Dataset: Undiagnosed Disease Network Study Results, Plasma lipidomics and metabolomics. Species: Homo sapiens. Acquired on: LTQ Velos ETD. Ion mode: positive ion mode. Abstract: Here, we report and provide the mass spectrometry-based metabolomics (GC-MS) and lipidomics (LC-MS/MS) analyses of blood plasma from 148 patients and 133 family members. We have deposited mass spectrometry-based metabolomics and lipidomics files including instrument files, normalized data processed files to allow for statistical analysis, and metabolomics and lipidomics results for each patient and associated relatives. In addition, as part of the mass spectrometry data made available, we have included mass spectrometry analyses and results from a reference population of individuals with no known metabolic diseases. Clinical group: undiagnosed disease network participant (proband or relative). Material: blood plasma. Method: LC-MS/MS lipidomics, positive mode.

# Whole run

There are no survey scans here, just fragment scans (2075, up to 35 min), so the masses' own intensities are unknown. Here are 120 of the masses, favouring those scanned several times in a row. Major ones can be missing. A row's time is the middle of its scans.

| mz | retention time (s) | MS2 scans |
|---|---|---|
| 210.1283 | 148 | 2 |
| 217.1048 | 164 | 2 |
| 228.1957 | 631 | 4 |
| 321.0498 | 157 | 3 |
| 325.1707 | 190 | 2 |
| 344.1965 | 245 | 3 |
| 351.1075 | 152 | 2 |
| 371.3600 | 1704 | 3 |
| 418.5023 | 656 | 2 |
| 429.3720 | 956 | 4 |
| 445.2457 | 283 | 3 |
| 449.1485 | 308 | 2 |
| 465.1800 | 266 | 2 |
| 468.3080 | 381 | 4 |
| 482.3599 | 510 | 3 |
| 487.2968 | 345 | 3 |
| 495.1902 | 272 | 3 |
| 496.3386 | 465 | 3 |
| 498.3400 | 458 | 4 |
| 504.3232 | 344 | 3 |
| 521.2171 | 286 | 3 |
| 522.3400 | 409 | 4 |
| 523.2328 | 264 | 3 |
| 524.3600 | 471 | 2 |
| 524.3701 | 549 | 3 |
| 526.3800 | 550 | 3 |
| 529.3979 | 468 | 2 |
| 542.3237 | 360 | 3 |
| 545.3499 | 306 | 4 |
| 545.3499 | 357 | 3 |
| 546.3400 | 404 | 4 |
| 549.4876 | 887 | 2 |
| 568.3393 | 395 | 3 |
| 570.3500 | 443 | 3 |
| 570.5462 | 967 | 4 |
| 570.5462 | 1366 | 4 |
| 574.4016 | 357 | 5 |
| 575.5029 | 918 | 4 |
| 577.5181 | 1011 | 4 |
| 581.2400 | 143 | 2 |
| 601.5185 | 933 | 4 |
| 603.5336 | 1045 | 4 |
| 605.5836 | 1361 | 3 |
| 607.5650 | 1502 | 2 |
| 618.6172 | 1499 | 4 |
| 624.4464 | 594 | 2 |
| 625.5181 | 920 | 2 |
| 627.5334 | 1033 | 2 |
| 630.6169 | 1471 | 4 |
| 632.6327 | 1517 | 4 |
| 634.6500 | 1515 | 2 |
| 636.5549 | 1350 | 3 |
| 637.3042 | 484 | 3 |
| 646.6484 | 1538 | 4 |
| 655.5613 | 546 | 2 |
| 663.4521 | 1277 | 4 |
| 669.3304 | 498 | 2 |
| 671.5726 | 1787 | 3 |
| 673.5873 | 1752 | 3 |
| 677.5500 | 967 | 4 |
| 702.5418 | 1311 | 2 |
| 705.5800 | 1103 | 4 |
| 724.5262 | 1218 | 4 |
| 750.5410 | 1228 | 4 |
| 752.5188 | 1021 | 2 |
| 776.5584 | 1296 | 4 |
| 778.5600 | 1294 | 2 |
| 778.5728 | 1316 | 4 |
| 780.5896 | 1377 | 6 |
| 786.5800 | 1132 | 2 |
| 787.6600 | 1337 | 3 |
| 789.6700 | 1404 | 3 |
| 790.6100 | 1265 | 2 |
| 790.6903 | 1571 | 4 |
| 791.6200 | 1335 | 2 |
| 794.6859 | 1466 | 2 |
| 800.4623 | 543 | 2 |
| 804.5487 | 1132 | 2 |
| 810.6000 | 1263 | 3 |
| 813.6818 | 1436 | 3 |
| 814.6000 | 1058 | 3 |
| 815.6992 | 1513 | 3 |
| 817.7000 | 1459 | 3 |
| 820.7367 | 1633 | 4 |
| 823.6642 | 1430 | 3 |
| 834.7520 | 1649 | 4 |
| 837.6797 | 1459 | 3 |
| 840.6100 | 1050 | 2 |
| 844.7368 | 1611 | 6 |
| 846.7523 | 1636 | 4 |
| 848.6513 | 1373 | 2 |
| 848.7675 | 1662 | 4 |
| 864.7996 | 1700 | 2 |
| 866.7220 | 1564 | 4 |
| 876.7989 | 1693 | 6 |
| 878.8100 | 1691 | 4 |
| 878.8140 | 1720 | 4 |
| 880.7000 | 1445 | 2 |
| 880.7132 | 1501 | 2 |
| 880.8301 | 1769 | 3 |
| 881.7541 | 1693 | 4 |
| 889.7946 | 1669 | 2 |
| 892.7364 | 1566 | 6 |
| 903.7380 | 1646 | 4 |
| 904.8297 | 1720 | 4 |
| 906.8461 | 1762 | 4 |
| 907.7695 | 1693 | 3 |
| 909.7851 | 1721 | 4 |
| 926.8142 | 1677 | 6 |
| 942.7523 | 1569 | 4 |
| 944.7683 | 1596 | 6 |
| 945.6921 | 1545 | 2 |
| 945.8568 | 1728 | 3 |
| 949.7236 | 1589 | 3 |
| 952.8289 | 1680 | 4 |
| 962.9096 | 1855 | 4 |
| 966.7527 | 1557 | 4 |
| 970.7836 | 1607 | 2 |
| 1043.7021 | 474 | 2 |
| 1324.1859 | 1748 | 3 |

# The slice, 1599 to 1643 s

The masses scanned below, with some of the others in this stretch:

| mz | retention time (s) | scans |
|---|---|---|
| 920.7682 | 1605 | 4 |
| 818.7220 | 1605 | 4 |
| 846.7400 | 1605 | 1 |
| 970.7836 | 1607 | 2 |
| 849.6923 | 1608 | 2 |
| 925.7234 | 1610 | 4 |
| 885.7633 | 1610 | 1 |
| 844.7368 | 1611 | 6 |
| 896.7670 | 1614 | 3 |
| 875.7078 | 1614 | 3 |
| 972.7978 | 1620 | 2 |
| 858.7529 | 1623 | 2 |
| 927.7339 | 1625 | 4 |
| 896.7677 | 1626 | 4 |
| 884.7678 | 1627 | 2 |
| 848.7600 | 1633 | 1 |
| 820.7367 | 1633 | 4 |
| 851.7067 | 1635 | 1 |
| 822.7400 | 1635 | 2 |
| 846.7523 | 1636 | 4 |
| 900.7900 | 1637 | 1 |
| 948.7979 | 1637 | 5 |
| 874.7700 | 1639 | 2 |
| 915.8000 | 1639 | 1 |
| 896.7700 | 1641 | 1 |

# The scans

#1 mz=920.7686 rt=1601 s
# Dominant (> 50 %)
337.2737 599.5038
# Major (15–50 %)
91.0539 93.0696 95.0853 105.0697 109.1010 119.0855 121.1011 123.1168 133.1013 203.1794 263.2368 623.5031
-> [M+NH4]+ of TG 56:8, C59H98O6 (rule-based lipid annotation).
Peaks:
- m/z 91.0539 C7H7+
- m/z 93.0696 C7H9+
- m/z 95.0853 C7H11+
- m/z 105.0697 C8H9+
- m/z 109.1010 C8H13+
- m/z 119.0855 C9H11+
- m/z 121.1011 C9H13+
- m/z 123.1168 C9H15+
- m/z 133.1013 C10H13+
- m/z 203.1794 C15H23+
- m/z 263.2368 C18H31O+
- m/z 337.2737 C21H37O3+
- m/z 599.5038 C39H67O4+
- m/z 623.5031 C41H67O4+

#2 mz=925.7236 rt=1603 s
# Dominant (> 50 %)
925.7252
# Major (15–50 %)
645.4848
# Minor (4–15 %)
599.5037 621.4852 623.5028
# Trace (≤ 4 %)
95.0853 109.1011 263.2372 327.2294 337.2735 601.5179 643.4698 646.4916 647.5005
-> Appears at about the same time as scan 1, and together they fit one molecule, C59H98O6, as [M+NH4]+ there and [M+Na]+ here. The ion is then C59H98NaO6+.
Peaks:
- m/z 95.0853 C7H11+
- m/z 109.1011 C8H13+
- m/z 263.2372 C18H31O+
- m/z 327.2294 C20H32NaO2+
- m/z 337.2735 C21H37O3+
- m/z 599.5037 C39H67O4+
- m/z 925.7252 precursor

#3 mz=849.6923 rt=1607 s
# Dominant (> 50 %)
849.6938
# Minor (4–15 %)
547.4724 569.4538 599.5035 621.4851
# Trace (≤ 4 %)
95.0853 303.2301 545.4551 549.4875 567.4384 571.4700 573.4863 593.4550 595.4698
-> Best ion formula, uncertain: C53H94NaO6+.
Peaks:
- m/z 95.0853 C7H11+
- m/z 303.2301 C18H32NaO2+
- m/z 547.4724 C35H63O4+
- m/z 549.4875 C35H65O4+
- m/z 593.4550 C37H62NaO4+
- m/z 599.5035 C39H67O4+
- m/z 621.4851 C39H66NaO4+
- m/z 849.6938 precursor

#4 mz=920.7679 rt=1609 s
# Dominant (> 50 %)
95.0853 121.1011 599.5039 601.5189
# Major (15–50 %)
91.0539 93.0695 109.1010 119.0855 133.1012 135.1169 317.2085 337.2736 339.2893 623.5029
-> [M+NH4]+ of TG 56:8, C59H98O6 (rule-based lipid annotation).
Peaks:
- m/z 91.0539 C7H7+
- m/z 93.0695 C7H9+
- m/z 95.0853 C7H11+
- m/z 109.1010 C8H13+
- m/z 119.0855 C9H11+
- m/z 121.1011 C9H13+
- m/z 133.1012 C10H13+
- m/z 135.1169 C10H15+
- m/z 337.2736 C21H37O3+
- m/z 339.2893 C21H39O3+
- m/z 599.5039 C39H67O4+
- m/z 601.5189 C39H69O4+
- m/z 623.5029 C41H67O4+

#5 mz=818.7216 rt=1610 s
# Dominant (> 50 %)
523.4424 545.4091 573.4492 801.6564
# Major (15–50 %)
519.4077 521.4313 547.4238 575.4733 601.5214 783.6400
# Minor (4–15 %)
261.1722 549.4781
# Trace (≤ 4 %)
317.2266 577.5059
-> Best ion formula, uncertain: C51H96NO6+. Much of the strong signal is not assigned to this ion.

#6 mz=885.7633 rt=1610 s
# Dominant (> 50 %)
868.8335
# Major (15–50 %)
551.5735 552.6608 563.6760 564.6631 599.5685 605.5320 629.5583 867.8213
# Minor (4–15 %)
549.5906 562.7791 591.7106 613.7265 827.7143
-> Best ion formula, uncertain: C55H101N2O6+. This ion alone may not settle the call.

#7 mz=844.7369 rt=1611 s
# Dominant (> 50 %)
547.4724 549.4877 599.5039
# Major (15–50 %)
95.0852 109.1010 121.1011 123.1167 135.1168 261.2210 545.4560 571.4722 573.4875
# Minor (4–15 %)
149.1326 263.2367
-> Lipid: TG 50:4 (C53H94O6, [M+NH4]+). Sum composition; the individual chains are not resolved.
Peaks:
- m/z 95.0852 C7H11+
- m/z 109.1010 C8H13+
- m/z 121.1011 C9H13+
- m/z 123.1167 C9H15+
- m/z 135.1168 C10H15+
- m/z 149.1326 C11H17+
- m/z 261.2210 C18H29O+
- m/z 263.2367 C18H31O+
- m/z 545.4560 C35H61O4+
- m/z 547.4724 C35H63O4+
- m/z 549.4877 C35H65O4+
- m/z 571.4722 C37H63O4+
- m/z 573.4875 C37H65O4+
- m/z 599.5039 C39H67O4+

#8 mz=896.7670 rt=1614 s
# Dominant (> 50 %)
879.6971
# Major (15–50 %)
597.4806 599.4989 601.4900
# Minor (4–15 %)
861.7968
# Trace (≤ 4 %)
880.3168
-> Lipid: TG 54:6 (C57H98O6, [M+NH4]+).

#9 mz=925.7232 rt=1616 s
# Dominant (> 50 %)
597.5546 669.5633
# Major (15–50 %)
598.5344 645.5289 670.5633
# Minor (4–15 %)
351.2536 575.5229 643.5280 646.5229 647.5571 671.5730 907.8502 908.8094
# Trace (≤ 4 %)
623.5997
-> This mass peaks at the same time as that of scan 1, and together they fit one molecule, C59H98O6, as [M+NH4]+ there and [M+Na]+ here. That would make the ion C59H98NaO6+.

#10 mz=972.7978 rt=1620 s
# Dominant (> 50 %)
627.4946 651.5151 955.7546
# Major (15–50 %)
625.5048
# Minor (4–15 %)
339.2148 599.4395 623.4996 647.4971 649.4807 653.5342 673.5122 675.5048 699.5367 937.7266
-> Best ion formula, uncertain: C63H106NO6+.

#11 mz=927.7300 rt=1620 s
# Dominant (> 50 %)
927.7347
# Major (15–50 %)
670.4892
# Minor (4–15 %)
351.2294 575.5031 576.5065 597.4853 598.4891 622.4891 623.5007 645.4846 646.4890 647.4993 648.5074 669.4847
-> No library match. No confident formula.

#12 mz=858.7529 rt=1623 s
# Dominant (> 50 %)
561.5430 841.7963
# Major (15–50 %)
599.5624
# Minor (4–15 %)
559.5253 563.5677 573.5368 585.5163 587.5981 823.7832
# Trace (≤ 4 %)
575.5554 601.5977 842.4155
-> Ion formula C54H100NO6+; adduct and structure open. A better scan would help confirm this.

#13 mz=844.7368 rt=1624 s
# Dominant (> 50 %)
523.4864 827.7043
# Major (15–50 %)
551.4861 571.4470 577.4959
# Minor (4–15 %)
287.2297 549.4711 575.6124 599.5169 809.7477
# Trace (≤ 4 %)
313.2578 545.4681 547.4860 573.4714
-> Best ion formula, uncertain: C53H98NO6+.

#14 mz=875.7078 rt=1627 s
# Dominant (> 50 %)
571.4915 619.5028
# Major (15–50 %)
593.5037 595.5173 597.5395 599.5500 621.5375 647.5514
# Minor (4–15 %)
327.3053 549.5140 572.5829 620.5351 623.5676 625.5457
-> Best ion formula, uncertain: C55H96NaO6+. A better scan would help confirm this.

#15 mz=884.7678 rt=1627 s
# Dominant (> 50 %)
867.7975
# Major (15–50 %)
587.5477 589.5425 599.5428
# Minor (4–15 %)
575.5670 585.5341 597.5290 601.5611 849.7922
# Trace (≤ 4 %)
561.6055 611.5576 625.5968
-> Best ion formula, uncertain: C56H102NO6+. Much of the strong signal is not assigned to this ion.

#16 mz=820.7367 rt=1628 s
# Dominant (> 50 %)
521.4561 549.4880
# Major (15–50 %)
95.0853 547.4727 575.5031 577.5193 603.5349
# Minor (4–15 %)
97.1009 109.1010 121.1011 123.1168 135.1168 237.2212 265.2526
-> [M+NH4]+ of TG 48:2, C51H94O6 (rule-based lipid annotation).
Peaks:
- m/z 95.0853 C7H11+
- m/z 97.1009 C7H13+
- m/z 109.1010 C8H13+
- m/z 121.1011 C9H13+
- m/z 123.1168 C9H15+
- m/z 135.1168 C10H15+
- m/z 237.2212 C16H29O+
- m/z 265.2526 C18H33O+
- m/z 521.4561 C33H61O4+
- m/z 547.4727 C35H63O4+
- m/z 549.4880 C35H65O4+
- m/z 575.5031 C37H67O4+
- m/z 577.5193 C37H69O4+
- m/z 603.5349 C39H71O4+

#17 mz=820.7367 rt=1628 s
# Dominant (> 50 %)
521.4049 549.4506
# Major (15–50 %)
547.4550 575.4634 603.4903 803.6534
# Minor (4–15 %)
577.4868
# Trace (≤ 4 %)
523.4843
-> Best ion formula, uncertain: C51H98NO6+. (p = 0.66).
Peaks:
- m/z 521.4049 C31H55NO5+•
- m/z 549.4506 C34H61O5+

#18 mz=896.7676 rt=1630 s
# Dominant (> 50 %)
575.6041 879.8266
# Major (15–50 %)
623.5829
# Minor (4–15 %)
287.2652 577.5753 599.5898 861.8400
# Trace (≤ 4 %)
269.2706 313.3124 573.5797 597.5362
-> Ion formula C57H102NO6+; adduct and structure open. A better scan would help confirm this.

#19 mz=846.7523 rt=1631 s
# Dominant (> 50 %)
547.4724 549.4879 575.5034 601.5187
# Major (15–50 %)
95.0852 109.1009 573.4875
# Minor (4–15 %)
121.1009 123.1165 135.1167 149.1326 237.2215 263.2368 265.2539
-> triacylglycerol; TG 50:3; C53H96O6; [M+NH4]+.
Peaks:
- m/z 95.0852 C7H11+
- m/z 109.1009 C8H13+
- m/z 121.1009 C9H13+
- m/z 123.1165 C9H15+
- m/z 135.1167 C10H15+
- m/z 149.1326 C11H17+
- m/z 237.2215 C16H29O+
- m/z 263.2368 C18H31O+
- m/z 547.4724 C35H63O4+
- m/z 549.4879 C35H65O4+
- m/z 573.4875 C37H65O4+
- m/z 575.5034 C37H67O4+
- m/z 601.5187 C39H69O4+

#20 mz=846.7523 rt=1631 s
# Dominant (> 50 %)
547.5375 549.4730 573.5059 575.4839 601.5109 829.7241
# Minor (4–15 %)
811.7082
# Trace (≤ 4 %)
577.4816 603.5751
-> Best ion formula, uncertain: C53H100NO6+. (p = 0.70).
Peaks:
- m/z 549.4730 C34H63NO4+•
- m/z 573.5059 C34H69O6+
- m/z 829.7241 C53H97O6+ (loss of NH3)

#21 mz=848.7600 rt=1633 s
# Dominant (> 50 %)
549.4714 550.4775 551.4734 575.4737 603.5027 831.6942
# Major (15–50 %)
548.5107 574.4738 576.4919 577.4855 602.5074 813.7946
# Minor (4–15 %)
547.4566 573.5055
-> Best ion formula, uncertain: C53H100NO6+. The selected precursor is its M+2 isotope peak.

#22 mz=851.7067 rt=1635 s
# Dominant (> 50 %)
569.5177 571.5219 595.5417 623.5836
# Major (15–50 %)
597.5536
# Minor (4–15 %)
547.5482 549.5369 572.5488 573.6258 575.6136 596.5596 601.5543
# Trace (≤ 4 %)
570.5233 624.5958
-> Comes out with scan 19, and together they fit one molecule, C53H96O6, as [M+NH4]+ there and [M+Na]+ here. So this ion is probably C53H96NaO6+.
Peaks:
- m/z 575.6136 C40H79O+
- m/z 595.5417 C39H72NaO2+

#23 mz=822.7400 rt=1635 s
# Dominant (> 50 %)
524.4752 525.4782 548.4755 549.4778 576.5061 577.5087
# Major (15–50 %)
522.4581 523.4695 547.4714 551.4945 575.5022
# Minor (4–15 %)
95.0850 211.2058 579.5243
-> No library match. No confident formula. By mass alone: 95.0850 C7H11+.

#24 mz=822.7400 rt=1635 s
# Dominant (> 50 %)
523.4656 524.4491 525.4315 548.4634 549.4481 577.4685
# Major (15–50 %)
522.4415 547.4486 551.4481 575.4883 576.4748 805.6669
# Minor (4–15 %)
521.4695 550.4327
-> Best ion formula, uncertain: C51H98NO6+. The selected precursor is its M+2 isotope peak.

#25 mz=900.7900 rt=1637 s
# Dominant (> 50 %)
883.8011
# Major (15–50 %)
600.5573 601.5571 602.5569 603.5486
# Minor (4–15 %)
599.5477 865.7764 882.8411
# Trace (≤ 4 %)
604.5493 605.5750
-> Best ion formula, uncertain: C57H104NO6+. The selected precursor is its M+2 isotope peak.

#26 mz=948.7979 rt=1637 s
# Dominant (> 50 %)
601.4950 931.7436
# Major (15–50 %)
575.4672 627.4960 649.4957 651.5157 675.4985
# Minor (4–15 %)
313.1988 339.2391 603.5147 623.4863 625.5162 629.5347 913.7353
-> Best ion formula, uncertain: C61H106NO6+.

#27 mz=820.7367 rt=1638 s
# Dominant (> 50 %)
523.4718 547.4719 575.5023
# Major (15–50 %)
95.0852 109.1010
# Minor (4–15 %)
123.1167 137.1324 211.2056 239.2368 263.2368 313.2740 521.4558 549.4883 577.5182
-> [M+NH4]+ of TG 48:2, C51H94O6 (rule-based lipid annotation).
Peaks:
- m/z 95.0852 C7H11+
- m/z 109.1010 C8H13+
- m/z 123.1167 C9H15+
- m/z 137.1324 C10H17+
- m/z 211.2056 C14H27O+
- m/z 239.2368 C16H31O+
- m/z 263.2368 C18H31O+
- m/z 313.2740 C19H37O3+
- m/z 521.4558 C33H61O4+
- m/z 523.4718 C33H63O4+
- m/z 547.4719 C35H63O4+
- m/z 549.4883 C35H65O4+
- m/z 575.5023 C37H67O4+
- m/z 577.5182 C37H69O4+

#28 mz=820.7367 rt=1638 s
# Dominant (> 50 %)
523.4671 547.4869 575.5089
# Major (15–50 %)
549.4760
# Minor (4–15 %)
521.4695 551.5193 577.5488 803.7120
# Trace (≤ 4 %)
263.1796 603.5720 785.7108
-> Ion formula C51H98NO6+; adduct and structure open.

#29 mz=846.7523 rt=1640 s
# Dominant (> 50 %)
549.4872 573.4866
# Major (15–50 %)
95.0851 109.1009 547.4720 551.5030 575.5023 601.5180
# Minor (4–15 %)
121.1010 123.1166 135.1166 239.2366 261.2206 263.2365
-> Level 3: TG 50:3 | C53H96O6 | [M+NH4]+. Only the total of carbons and double bonds is known.
Peaks:
- m/z 95.0851 C7H11+
- m/z 109.1009 C8H13+
- m/z 121.1010 C9H13+
- m/z 123.1166 C9H15+
- m/z 135.1166 C10H15+
- m/z 239.2366 C16H31O+
- m/z 261.2206 C18H29O+
- m/z 263.2365 C18H31O+
- m/z 547.4720 C35H63O4+
- m/z 549.4872 C35H65O4+
- m/z 551.5030 C35H67O4+
- m/z 573.4866 C37H65O4+
- m/z 575.5023 C37H67O4+
- m/z 601.5180 C39H69O4+

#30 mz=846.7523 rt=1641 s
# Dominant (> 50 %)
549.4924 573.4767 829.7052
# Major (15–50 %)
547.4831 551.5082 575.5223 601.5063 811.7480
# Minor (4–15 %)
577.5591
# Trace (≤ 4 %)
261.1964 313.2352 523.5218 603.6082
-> Ion formula C53H100NO6+; adduct and structure open.

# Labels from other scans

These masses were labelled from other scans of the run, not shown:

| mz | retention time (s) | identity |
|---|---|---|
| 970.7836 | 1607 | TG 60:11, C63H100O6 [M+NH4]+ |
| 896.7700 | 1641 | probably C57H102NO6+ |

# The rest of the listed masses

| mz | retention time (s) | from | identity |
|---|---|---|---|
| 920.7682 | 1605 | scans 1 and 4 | TG 56:8, C59H98O6 [M+NH4]+ |
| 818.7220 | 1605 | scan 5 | tentatively C51H96NO6+ (the spectrum may be mixed) |
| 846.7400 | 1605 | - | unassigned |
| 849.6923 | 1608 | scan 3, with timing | probably [M+Na]+ of the molecule that gives 844.7368 (TG 50:4) |
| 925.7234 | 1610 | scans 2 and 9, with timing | probably [M+Na]+ of the molecule that gives 920.7682 (TG 56:8) |
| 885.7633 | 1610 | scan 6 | tentatively C55H101N2O6+ |
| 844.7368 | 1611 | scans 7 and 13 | TG 50:4, C53H94O6 [M+NH4]+ |
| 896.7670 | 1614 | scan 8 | TG 54:6, C57H98O6 [M+NH4]+ |
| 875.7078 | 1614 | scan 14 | tentatively C55H96NaO6+ |
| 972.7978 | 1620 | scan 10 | tentatively C63H106NO6+ |
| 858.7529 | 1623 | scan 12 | probably C54H100NO6+ |
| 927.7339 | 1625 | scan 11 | unassigned |
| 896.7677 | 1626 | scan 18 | probably C57H102NO6+ |
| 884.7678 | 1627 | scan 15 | tentatively C56H102NO6+ (the spectrum may be mixed) |
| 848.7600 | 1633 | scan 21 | perhaps an isotope peak of C53H100NO6+ |
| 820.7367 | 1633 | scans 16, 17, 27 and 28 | TG 48:2, C51H94O6 [M+NH4]+ |
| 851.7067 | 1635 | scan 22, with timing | probably [M+Na]+ of the molecule that gives 846.7523 (TG 50:3) |
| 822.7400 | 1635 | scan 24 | perhaps an isotope peak of C51H98NO6+ |
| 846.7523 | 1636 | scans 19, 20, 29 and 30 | TG 50:3, C53H96O6 [M+NH4]+ |
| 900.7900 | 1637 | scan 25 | perhaps an isotope peak of C57H104NO6+ |
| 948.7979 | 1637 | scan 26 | tentatively C61H106NO6+ |
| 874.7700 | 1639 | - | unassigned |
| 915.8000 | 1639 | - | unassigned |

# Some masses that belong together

- At 1605 s, 2 masses probably come from one molecule, TG 56:8 (C59H98O6): 920.7682 [M+NH4]+ and 925.7234 [M+Na]+.
- At 1611 s, 2 masses probably come from one molecule, TG 50:4 (C53H94O6): 844.7368 [M+NH4]+ and 849.6923 [M+Na]+.
- At 1636 s, 2 masses probably come from one molecule, TG 50:3 (C53H96O6): 846.7523 [M+NH4]+ and 851.7067 [M+Na]+.